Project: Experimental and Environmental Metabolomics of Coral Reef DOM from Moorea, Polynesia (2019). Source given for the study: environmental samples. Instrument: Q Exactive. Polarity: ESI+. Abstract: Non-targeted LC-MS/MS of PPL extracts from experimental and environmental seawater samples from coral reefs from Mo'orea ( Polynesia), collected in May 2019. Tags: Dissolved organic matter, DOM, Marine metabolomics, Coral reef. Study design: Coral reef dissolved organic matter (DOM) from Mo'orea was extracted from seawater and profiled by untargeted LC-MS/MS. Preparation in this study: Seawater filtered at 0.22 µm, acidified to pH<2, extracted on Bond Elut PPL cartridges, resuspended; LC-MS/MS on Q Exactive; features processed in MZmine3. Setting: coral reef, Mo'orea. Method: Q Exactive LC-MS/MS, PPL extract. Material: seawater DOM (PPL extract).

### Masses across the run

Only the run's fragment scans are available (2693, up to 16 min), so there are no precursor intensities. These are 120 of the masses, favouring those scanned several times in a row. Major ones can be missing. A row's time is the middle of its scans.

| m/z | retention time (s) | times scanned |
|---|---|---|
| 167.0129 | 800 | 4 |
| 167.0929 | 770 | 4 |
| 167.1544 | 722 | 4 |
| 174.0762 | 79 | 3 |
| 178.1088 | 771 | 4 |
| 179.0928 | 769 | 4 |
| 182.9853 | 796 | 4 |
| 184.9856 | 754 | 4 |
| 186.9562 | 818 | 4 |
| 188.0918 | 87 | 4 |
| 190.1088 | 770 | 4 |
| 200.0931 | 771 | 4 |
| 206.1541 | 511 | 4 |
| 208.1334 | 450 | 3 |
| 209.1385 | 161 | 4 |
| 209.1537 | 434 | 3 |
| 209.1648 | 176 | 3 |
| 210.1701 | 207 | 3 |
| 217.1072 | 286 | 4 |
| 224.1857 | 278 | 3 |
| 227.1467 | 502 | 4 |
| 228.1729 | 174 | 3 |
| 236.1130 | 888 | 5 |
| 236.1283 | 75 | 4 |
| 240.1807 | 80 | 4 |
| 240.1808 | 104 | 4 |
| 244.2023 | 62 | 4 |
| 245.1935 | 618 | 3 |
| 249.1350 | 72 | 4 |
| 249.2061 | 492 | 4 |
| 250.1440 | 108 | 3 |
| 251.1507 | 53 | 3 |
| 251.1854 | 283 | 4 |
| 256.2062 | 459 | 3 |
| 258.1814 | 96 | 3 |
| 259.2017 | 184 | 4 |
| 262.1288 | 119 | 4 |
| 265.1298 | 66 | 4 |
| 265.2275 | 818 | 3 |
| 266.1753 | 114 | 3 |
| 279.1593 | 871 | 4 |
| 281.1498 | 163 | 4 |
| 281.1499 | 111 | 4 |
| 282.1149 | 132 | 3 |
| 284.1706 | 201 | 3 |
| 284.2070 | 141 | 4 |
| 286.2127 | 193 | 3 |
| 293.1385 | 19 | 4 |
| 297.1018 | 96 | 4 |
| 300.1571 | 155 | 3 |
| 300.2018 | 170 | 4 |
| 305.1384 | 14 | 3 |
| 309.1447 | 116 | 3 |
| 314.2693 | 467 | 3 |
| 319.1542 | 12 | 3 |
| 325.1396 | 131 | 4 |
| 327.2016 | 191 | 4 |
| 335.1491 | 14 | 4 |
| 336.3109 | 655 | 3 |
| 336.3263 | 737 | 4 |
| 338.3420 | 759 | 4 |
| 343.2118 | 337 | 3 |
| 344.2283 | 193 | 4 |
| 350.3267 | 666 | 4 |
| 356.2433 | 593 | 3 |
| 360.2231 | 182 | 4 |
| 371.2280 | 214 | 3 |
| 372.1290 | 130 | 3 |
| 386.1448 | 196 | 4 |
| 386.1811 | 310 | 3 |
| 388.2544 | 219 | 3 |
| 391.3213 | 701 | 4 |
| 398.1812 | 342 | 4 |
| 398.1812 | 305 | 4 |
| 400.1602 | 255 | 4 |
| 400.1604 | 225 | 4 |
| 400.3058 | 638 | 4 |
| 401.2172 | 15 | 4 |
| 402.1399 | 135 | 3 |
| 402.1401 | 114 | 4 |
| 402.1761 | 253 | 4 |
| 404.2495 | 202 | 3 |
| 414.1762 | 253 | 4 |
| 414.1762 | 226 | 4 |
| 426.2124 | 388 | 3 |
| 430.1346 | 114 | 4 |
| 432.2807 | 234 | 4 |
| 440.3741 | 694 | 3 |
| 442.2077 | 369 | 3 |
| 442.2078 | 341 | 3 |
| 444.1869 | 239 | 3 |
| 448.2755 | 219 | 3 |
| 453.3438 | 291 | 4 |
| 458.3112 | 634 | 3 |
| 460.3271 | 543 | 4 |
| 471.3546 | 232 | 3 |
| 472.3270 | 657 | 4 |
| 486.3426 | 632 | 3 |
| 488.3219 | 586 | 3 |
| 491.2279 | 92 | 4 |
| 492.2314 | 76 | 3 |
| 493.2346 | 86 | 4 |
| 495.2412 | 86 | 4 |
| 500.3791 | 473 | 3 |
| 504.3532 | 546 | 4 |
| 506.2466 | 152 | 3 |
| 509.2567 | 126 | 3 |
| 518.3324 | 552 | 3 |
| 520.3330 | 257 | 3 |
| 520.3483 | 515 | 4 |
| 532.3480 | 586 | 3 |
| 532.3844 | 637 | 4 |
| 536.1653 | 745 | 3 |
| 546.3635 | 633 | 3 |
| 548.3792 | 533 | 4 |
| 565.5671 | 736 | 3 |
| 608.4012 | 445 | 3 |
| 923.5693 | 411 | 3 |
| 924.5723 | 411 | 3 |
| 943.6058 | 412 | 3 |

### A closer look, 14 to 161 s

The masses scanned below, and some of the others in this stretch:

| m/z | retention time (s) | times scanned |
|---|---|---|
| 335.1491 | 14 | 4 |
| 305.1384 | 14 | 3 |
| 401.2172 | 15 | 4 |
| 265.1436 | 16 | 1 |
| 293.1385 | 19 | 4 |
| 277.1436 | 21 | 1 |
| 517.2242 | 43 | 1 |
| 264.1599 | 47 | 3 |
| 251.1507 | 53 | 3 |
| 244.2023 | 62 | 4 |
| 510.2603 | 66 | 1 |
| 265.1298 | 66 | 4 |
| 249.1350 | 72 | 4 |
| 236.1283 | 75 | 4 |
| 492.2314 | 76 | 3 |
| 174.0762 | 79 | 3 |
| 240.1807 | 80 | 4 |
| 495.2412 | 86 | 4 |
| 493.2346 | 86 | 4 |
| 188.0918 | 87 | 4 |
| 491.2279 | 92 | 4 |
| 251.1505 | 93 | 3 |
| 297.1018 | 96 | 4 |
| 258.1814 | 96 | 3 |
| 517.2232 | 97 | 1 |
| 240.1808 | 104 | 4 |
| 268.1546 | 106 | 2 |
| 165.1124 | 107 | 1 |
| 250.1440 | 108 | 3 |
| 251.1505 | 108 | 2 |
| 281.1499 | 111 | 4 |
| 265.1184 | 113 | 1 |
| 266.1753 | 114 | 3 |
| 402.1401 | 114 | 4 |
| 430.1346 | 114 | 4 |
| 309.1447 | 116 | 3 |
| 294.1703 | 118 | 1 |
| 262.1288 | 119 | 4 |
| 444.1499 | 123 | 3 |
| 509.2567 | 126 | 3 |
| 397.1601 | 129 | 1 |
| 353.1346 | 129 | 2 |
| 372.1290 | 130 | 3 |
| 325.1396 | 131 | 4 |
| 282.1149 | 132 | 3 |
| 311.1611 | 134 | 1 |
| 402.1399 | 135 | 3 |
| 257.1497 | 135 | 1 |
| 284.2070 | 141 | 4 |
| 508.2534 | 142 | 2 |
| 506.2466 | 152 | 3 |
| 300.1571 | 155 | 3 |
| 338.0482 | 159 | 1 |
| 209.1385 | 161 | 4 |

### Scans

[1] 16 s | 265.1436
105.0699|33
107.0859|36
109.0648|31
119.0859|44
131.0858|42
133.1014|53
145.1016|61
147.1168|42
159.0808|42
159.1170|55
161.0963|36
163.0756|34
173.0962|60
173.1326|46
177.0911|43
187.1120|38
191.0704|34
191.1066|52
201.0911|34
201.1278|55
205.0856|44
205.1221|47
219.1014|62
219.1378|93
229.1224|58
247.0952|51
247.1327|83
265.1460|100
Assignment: [M+H-H2O]+ of C15H22O5. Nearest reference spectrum artemisinin, CC1CCC2C(C)C(=O)OC3OC4(C)CCC1C32OO4; the fit is partial, so an isomer is as likely.
Peak assignments:
- 105.0699: C8H9+ (loss of C7H12O4)
- 107.0859: C8H11+ (loss of C7H10O4)
- 109.0648: C7H9O+ (loss of C8H12O3)
- 119.0859: C9H11+ (loss of C6H10O4)
- 131.0858: C10H11+ (loss of C5H10O4)
- 133.1014: C10H13+ (loss of C5H8O4)
- 145.1016: C11H13+ (loss of C4H8O4)
- 159.0808: C11H11O+ (loss of C4H10O3)
- 159.1170: C12H15+ (loss of C3H6O4)
- 161.0963: C11H13O+ (loss of C4H8O3)
- 163.0756: C10H11O2+ (loss of C5H10O2)
- 173.0962: C12H13O+ (loss of C3H8O3)
- 173.1326: C13H17+ (loss of C2H4O4)
- 177.0911: C11H13O2+ (loss of C4H8O2)
- 187.1120: C13H15O+ (loss of C2H6O3)
- 191.1066: C12H15O2+ (loss of C3H6O2)
- 201.1278: C14H17O+ (loss of CH2O2 + H2O)
- 205.1221: C13H17O2+ (loss of C2H4O2)
- 219.1378: C14H19O2+ (loss of CH2O2)
- 229.1224: C15H17O2+ (loss of 2 H2O)
- 247.1327: C15H19O3+ (loss of H2O)
- 265.1460: precursor

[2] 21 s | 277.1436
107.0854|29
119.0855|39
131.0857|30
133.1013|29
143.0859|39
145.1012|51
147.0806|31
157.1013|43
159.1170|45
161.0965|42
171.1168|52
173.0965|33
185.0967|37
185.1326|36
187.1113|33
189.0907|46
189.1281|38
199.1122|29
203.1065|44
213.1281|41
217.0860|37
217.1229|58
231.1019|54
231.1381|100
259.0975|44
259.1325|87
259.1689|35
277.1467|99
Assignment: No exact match. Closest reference: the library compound, CC(C(=O)O)=C1CCC2(C)CCC(=O)C(C)C2C1=O ([M+H]+ 265.1434), shifted by +12.0000 (+C). That gives C16H20O4 ([M+H]+). The link is tentative.
Peak assignments:
- 107.0854: C8H11+ (loss of C8H10O4)
- 119.0855: C9H11+ (loss of C7H10O4)
- 131.0857: C10H11+ (loss of C6H10O4)
- 133.1013: C10H13+ (loss of C6H8O4)
- 143.0859: C11H11+ (loss of C5H10O4)
- 145.1012: C11H13+ (loss of C5H8O4)
- 147.0806: C10H11O+ (loss of C6H10O3)
- 157.1013: C12H13+ (loss of C4H8O4)
- 159.1170: C12H15+ (loss of C4H6O4)
- 161.0965: C11H13O+ (loss of C5H8O3)
- 171.1168: C13H15+ (loss of C3H6O4)
- 173.0965: C12H13O+ (loss of C4H8O3)
- 185.0967: C13H13O+ (loss of C3H8O3)
- 185.1326: C14H17+ (loss of C2H4O4)
- 187.1113: C13H15O+ (loss of C3H6O3)
- 189.0907: C12H13O2+ (loss of C4H8O2)
- 189.1281: C13H17O+ (loss of C3H4O3)
- 203.1065: C13H15O2+ (loss of C3H6O2)
- 213.1281: C15H17O+ (loss of CH2O2 + H2O)
- 217.1229: C14H17O2+ (loss of C2H4O2)
- 231.1381: C15H19O2+ (loss of CH2O2)
- 259.1325: C16H19O3+ (loss of H2O)
- 277.1467: precursor

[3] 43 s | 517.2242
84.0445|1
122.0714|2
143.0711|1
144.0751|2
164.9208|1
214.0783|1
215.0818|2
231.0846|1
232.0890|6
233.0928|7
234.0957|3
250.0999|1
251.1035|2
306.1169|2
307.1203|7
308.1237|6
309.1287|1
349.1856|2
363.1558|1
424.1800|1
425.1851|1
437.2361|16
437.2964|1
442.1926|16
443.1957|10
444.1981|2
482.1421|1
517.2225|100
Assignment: Mass differences fit C2H5NO2 to 442.1926. Fragments with one fitting formula: 122.0714 C6H8N3+, 84.0445 C4H6NO+. No formula scored well. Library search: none.

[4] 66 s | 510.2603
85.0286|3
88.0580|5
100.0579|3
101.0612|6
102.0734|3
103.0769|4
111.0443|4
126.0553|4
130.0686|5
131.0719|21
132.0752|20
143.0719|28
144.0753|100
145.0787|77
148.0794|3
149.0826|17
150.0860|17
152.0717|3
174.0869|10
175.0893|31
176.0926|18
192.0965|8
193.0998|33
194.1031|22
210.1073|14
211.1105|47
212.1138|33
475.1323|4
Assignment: Fragments with one fitting formula: 174.0869 C6H12N3O3+, 149.0826 C7H9N4+. No formula scored well. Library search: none.

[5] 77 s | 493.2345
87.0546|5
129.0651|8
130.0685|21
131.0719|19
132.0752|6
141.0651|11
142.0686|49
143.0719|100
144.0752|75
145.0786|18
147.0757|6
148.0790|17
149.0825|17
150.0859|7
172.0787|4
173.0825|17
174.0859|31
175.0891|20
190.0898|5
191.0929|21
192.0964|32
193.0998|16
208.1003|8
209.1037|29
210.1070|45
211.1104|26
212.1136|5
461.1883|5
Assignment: Fragments with one fitting formula: 173.0825 C9H9N4+, 149.0825 C7H9N4+. No formula scored well. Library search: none.

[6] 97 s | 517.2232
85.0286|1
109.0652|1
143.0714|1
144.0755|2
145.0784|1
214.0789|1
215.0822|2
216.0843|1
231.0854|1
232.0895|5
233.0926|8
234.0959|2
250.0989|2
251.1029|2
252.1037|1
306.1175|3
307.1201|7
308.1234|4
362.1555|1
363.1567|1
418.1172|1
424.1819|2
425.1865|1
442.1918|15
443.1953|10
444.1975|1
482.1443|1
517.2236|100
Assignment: Mass differences fit C2H5NO2 to 442.1918. Fragments with one fitting formula: 109.0652 C7H9O+, 85.0286 C4H5O2+. No formula scored well. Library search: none.

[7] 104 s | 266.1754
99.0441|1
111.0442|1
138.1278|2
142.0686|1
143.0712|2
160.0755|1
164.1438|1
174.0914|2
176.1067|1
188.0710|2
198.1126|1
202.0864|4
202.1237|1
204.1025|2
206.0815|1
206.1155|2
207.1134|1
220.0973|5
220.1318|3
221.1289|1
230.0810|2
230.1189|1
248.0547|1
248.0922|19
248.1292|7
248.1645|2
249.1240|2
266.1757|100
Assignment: Ion formula C15H24NO3+; adduct and structure open.

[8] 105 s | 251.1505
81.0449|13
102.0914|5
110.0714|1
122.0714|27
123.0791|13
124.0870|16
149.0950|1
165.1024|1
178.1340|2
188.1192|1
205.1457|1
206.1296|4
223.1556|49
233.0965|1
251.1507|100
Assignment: Ion C12H19N4O2+, likely [M+H]+ of C12H18N4O2; structure open. Estimated probability 0.74.
Peak assignments:
- 81.0449: C4H5N2+ (loss of C8H14N2O2)
- 102.0914: C5H12NO+ (loss of C7H7N3O)
- 122.0714: C6H8N3+ (loss of C6H11NO2)
- 123.0791: C6H9N3+•
- 124.0870: C6H10N3+ (loss of C6H9NO2)
- 206.1296: C11H16N3O+ (loss of CH3NO)
- 223.1556: C11H19N4O+ (loss of CO)
- 251.1507: precursor
Candidates for C12H18N4O2 [M+H]+, with the chance of each:
- CC(=CCCO)N(C=O)Cc1cnc(C)nc1N 19%
- CCC(=O)C(C)N(C=O)Cc1cnc(C)nc1N (in silico) 9%
- none of these 72%

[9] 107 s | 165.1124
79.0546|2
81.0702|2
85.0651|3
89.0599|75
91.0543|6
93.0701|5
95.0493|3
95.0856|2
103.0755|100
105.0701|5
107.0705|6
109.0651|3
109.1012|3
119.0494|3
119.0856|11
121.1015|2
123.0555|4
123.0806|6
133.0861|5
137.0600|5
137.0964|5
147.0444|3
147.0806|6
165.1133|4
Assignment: [M+H]+ of C7H16O4; a weak lead is Triethylene glycol monomethyl ether, COCCOCCOCCO or something close to it. Estimated probability 0.51.
Peak assignments:
- 89.0599: C4H9O2+ (loss of C3H8O2)
- 93.0701: C7H9+
- 103.0755: C5H11O2+ (loss of C2H6O2)
- 107.0705: C4H11O3+ (loss of C3H6O)
- 133.0861: C6H13O3+ (loss of CH4O)
- 165.1133: precursor
Candidates for C7H16O4 [M+H]+, with the chance of each:
- Triethylene glycol monomethyl ether, COCCOCCOCCO 10%
- none of these 90%

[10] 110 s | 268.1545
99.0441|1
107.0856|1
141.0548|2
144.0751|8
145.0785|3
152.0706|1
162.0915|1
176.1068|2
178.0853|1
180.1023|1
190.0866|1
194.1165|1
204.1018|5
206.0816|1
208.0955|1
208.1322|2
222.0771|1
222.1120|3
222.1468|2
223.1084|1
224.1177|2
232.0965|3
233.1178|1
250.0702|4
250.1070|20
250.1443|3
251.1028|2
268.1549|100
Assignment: Ion formula C14H22NO4+; adduct and structure open. This scan alone may not settle the call.

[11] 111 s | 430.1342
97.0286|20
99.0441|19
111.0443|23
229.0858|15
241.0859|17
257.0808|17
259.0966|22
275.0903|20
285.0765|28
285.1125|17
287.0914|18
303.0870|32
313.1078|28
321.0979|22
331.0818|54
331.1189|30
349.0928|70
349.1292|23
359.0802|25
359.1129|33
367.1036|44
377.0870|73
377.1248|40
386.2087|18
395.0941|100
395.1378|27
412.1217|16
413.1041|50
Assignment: Ion C18H24NO11+, likely [M+NH4]+ of C18H20O11; structure open. Estimated probability 0.96.
Peak assignments:
- 97.0286: C5H5O2+
- 99.0441: C5H7O2+
- 111.0443: C6H7O2+
- 229.0858: C14H13O3+
- 241.0859: C15H13O3+
- 257.0808: C15H13O4+
- 259.0966: C15H15O4+ (loss of C3H9NO7)
- 285.0765: C16H13O5+
- 285.1125: C17H17O4+
- 287.0914: C16H15O5+
- 303.0870: C16H15O6+
- 321.0979: C16H17O7+ (loss of C2H7NO4)
- 331.0818: C17H15O7+
- 349.0928: C17H17O8+
- 367.1036: C17H19O9+ (loss of CH5NO2)
- 377.0870: C18H17O9+ (loss of 2 H2O + NH3)

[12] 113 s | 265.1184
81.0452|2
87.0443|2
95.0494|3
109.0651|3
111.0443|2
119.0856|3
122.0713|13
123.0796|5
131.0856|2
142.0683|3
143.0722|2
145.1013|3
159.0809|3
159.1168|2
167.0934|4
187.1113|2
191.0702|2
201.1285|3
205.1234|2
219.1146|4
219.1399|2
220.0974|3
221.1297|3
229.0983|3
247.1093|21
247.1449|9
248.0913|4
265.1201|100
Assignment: Ion formula C13H17N2O4+; adduct and structure open. This scan alone may not settle the call.

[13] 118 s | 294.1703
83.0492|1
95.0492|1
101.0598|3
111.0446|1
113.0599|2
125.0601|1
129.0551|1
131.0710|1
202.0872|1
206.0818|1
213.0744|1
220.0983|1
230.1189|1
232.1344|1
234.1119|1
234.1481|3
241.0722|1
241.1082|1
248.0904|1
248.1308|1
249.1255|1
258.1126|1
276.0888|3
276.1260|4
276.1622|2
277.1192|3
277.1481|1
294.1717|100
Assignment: Tentative composition C16H24NO4+.

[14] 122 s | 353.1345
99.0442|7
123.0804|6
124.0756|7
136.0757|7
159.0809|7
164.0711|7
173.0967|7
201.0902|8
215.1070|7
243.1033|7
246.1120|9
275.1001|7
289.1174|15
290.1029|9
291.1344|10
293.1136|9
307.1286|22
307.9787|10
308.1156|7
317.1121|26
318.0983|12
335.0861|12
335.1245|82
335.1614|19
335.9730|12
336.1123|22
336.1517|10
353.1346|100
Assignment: Tentative composition C16H21N2O7+. Estimated probability 0.60.
Peak assignments:
- 99.0442: C5H7O2+
- 123.0804: C8H11O+
- 124.0756: C7H10NO+
- 136.0757: C8H10NO+
- 159.0809: C11H11O+ (loss of C5H10N2O6)
- 164.0711: C9H10NO2+ (loss of C7H11NO5)
- 173.0967: C12H13O+ (loss of C4H8N2O6)
- 215.1070: C14H15O2+ (loss of C2H6N2O5)
- 246.1120: C14H16NO3+ (loss of C2H5NO4)
- 290.1029: C15H16NO5+ (loss of CH5NO2)
- 291.1344: C15H19N2O4+ (loss of CH2O3)
- 293.1136: C14H17N2O5+ (loss of C2H4O2)
- 307.1286: C15H19N2O5+ (loss of CH2O2)
- 318.0983: C16H16NO6+ (loss of H2O + NH3)
- 335.1245: C16H19N2O6+ (loss of H2O)
- 353.1346: precursor

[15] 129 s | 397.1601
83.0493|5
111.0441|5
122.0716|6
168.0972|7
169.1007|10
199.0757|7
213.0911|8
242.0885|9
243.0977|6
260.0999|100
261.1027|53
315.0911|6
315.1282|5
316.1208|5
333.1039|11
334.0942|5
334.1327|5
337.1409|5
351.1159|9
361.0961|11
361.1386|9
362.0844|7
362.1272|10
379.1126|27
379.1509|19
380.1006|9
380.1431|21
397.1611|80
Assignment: Fragments with one fitting formula: 169.1007 C13H13+, 122.0716 C6H8N3+, 111.0441 C6H7O2+. Ranked ion formulas (unconfirmed): C18H25N2O8+, score 0.43. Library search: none.

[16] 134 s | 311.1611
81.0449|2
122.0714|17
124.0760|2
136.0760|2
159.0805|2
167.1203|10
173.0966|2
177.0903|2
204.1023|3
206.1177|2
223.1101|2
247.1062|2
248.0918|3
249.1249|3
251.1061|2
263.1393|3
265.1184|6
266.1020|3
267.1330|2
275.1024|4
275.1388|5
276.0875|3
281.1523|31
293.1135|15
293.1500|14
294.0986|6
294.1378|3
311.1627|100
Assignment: Probably not a sample metabolite as such: calcium adduct ion, CaC12H28N2O3Na+. Estimated probability 0.55.

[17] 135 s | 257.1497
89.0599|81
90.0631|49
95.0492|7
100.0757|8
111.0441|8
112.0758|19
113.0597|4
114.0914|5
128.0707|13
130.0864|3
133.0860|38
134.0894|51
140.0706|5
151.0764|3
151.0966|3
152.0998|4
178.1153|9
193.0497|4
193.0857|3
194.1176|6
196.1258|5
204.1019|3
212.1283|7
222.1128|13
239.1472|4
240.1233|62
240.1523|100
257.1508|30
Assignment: Ion formula C12H21N2O4+; adduct and structure open. Estimated probability 0.97.
Peak assignments:
- 89.0599: C4H9O2+ (loss of C8H12N2O2)
- 95.0492: C6H7O+ (loss of C6H14N2O3)
- 100.0757: C5H10NO+ (loss of C7H11NO3)
- 111.0441: C6H7O2+ (loss of C6H14N2O2)
- 112.0758: C6H10NO+ (loss of C6H11NO3)
- 114.0914: C6H12NO+ (loss of C6H9NO3)
- 128.0707: C6H10NO2+ (loss of C6H11NO2)
- 133.0860: C6H13O3+ (loss of C6H8N2O)
- 140.0706: C7H10NO2+ (loss of C5H11NO2)
- 194.1176: C11H16NO2+ (loss of CH5NO2)
- 212.1283: C11H18NO3+ (loss of CH3NO)
- 222.1128: C12H16NO3+ (loss of H2O + NH3)
- 240.1233: C12H18NO4+ (loss of NH3)
- 257.1508: precursor

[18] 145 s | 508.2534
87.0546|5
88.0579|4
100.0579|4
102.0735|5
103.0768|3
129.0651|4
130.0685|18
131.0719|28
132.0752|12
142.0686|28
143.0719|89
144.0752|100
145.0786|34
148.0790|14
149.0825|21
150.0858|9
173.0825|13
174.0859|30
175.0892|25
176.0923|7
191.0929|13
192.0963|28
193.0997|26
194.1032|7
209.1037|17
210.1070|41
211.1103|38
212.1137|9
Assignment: Fragments with one fitting formula: 173.0825 C9H9N4+, 149.0825 C7H9N4+. No formula scored well. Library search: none.

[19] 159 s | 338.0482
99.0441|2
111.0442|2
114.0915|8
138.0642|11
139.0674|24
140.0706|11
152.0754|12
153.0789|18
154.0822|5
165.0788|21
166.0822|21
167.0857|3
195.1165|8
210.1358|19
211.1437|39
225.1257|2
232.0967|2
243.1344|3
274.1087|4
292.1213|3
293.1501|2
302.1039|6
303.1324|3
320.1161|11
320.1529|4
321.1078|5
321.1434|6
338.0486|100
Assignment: Fragments with one fitting formula: 114.0915 C6H12NO+, 111.0442 C6H7O2+. No formula scored well. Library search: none.

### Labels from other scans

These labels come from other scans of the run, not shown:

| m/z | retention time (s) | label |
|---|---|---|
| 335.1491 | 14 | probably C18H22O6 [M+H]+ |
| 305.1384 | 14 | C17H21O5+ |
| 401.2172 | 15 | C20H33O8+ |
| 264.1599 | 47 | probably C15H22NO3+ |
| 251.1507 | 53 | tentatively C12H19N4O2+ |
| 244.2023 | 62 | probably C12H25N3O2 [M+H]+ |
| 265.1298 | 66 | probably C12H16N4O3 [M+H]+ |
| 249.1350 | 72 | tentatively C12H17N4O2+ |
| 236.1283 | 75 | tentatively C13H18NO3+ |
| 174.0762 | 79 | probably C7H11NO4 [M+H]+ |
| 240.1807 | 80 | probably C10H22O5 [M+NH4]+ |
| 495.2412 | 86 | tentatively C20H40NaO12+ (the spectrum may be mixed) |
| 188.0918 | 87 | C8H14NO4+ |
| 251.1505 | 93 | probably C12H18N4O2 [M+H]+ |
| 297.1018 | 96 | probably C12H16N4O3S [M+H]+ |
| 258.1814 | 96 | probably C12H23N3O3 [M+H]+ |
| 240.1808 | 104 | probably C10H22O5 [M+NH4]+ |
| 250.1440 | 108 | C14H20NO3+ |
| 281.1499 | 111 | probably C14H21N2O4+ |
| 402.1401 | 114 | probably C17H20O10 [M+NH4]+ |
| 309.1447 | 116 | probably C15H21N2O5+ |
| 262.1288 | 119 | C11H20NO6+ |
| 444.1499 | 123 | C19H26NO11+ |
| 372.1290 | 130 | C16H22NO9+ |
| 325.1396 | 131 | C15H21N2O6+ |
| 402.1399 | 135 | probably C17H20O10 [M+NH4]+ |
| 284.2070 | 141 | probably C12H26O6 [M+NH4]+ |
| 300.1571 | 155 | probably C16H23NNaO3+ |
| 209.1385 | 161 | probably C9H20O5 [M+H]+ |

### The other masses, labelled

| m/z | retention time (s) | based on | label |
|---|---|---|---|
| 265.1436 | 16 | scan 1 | tentatively artemisinin or an isomer, C15H22O5 [M+H-H2O]+ |
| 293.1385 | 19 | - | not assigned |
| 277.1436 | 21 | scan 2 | probably C16H20O4 [M+H]+ |
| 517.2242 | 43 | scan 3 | not assigned |
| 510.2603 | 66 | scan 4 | not assigned |
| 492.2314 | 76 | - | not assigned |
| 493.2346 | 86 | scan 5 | not assigned |
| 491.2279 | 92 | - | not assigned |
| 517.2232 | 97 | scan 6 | not assigned |
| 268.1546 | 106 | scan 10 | probably C14H22NO4+ |
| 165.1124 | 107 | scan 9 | tentatively Triethylene glycol monomethyl ether or an isomer, C7H16O4 [M+H]+, usually a lab contaminant |
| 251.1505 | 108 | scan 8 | probably C12H18N4O2 [M+H]+ |
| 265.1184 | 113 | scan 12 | probably C13H17N2O4+ |
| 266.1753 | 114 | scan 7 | probably C15H24NO3+ |
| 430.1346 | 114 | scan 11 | probably C18H20O11 [M+NH4]+ |
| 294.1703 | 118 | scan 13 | tentatively C16H24NO4+ |
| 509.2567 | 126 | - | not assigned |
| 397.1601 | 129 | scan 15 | not assigned |
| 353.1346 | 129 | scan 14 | tentatively C16H21N2O7+ |
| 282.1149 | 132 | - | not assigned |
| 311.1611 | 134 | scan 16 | probably a calcium adduct ion |
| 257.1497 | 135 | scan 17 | C12H21N2O4+ |
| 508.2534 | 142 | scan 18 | not assigned |
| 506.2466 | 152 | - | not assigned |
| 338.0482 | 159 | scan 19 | not assigned |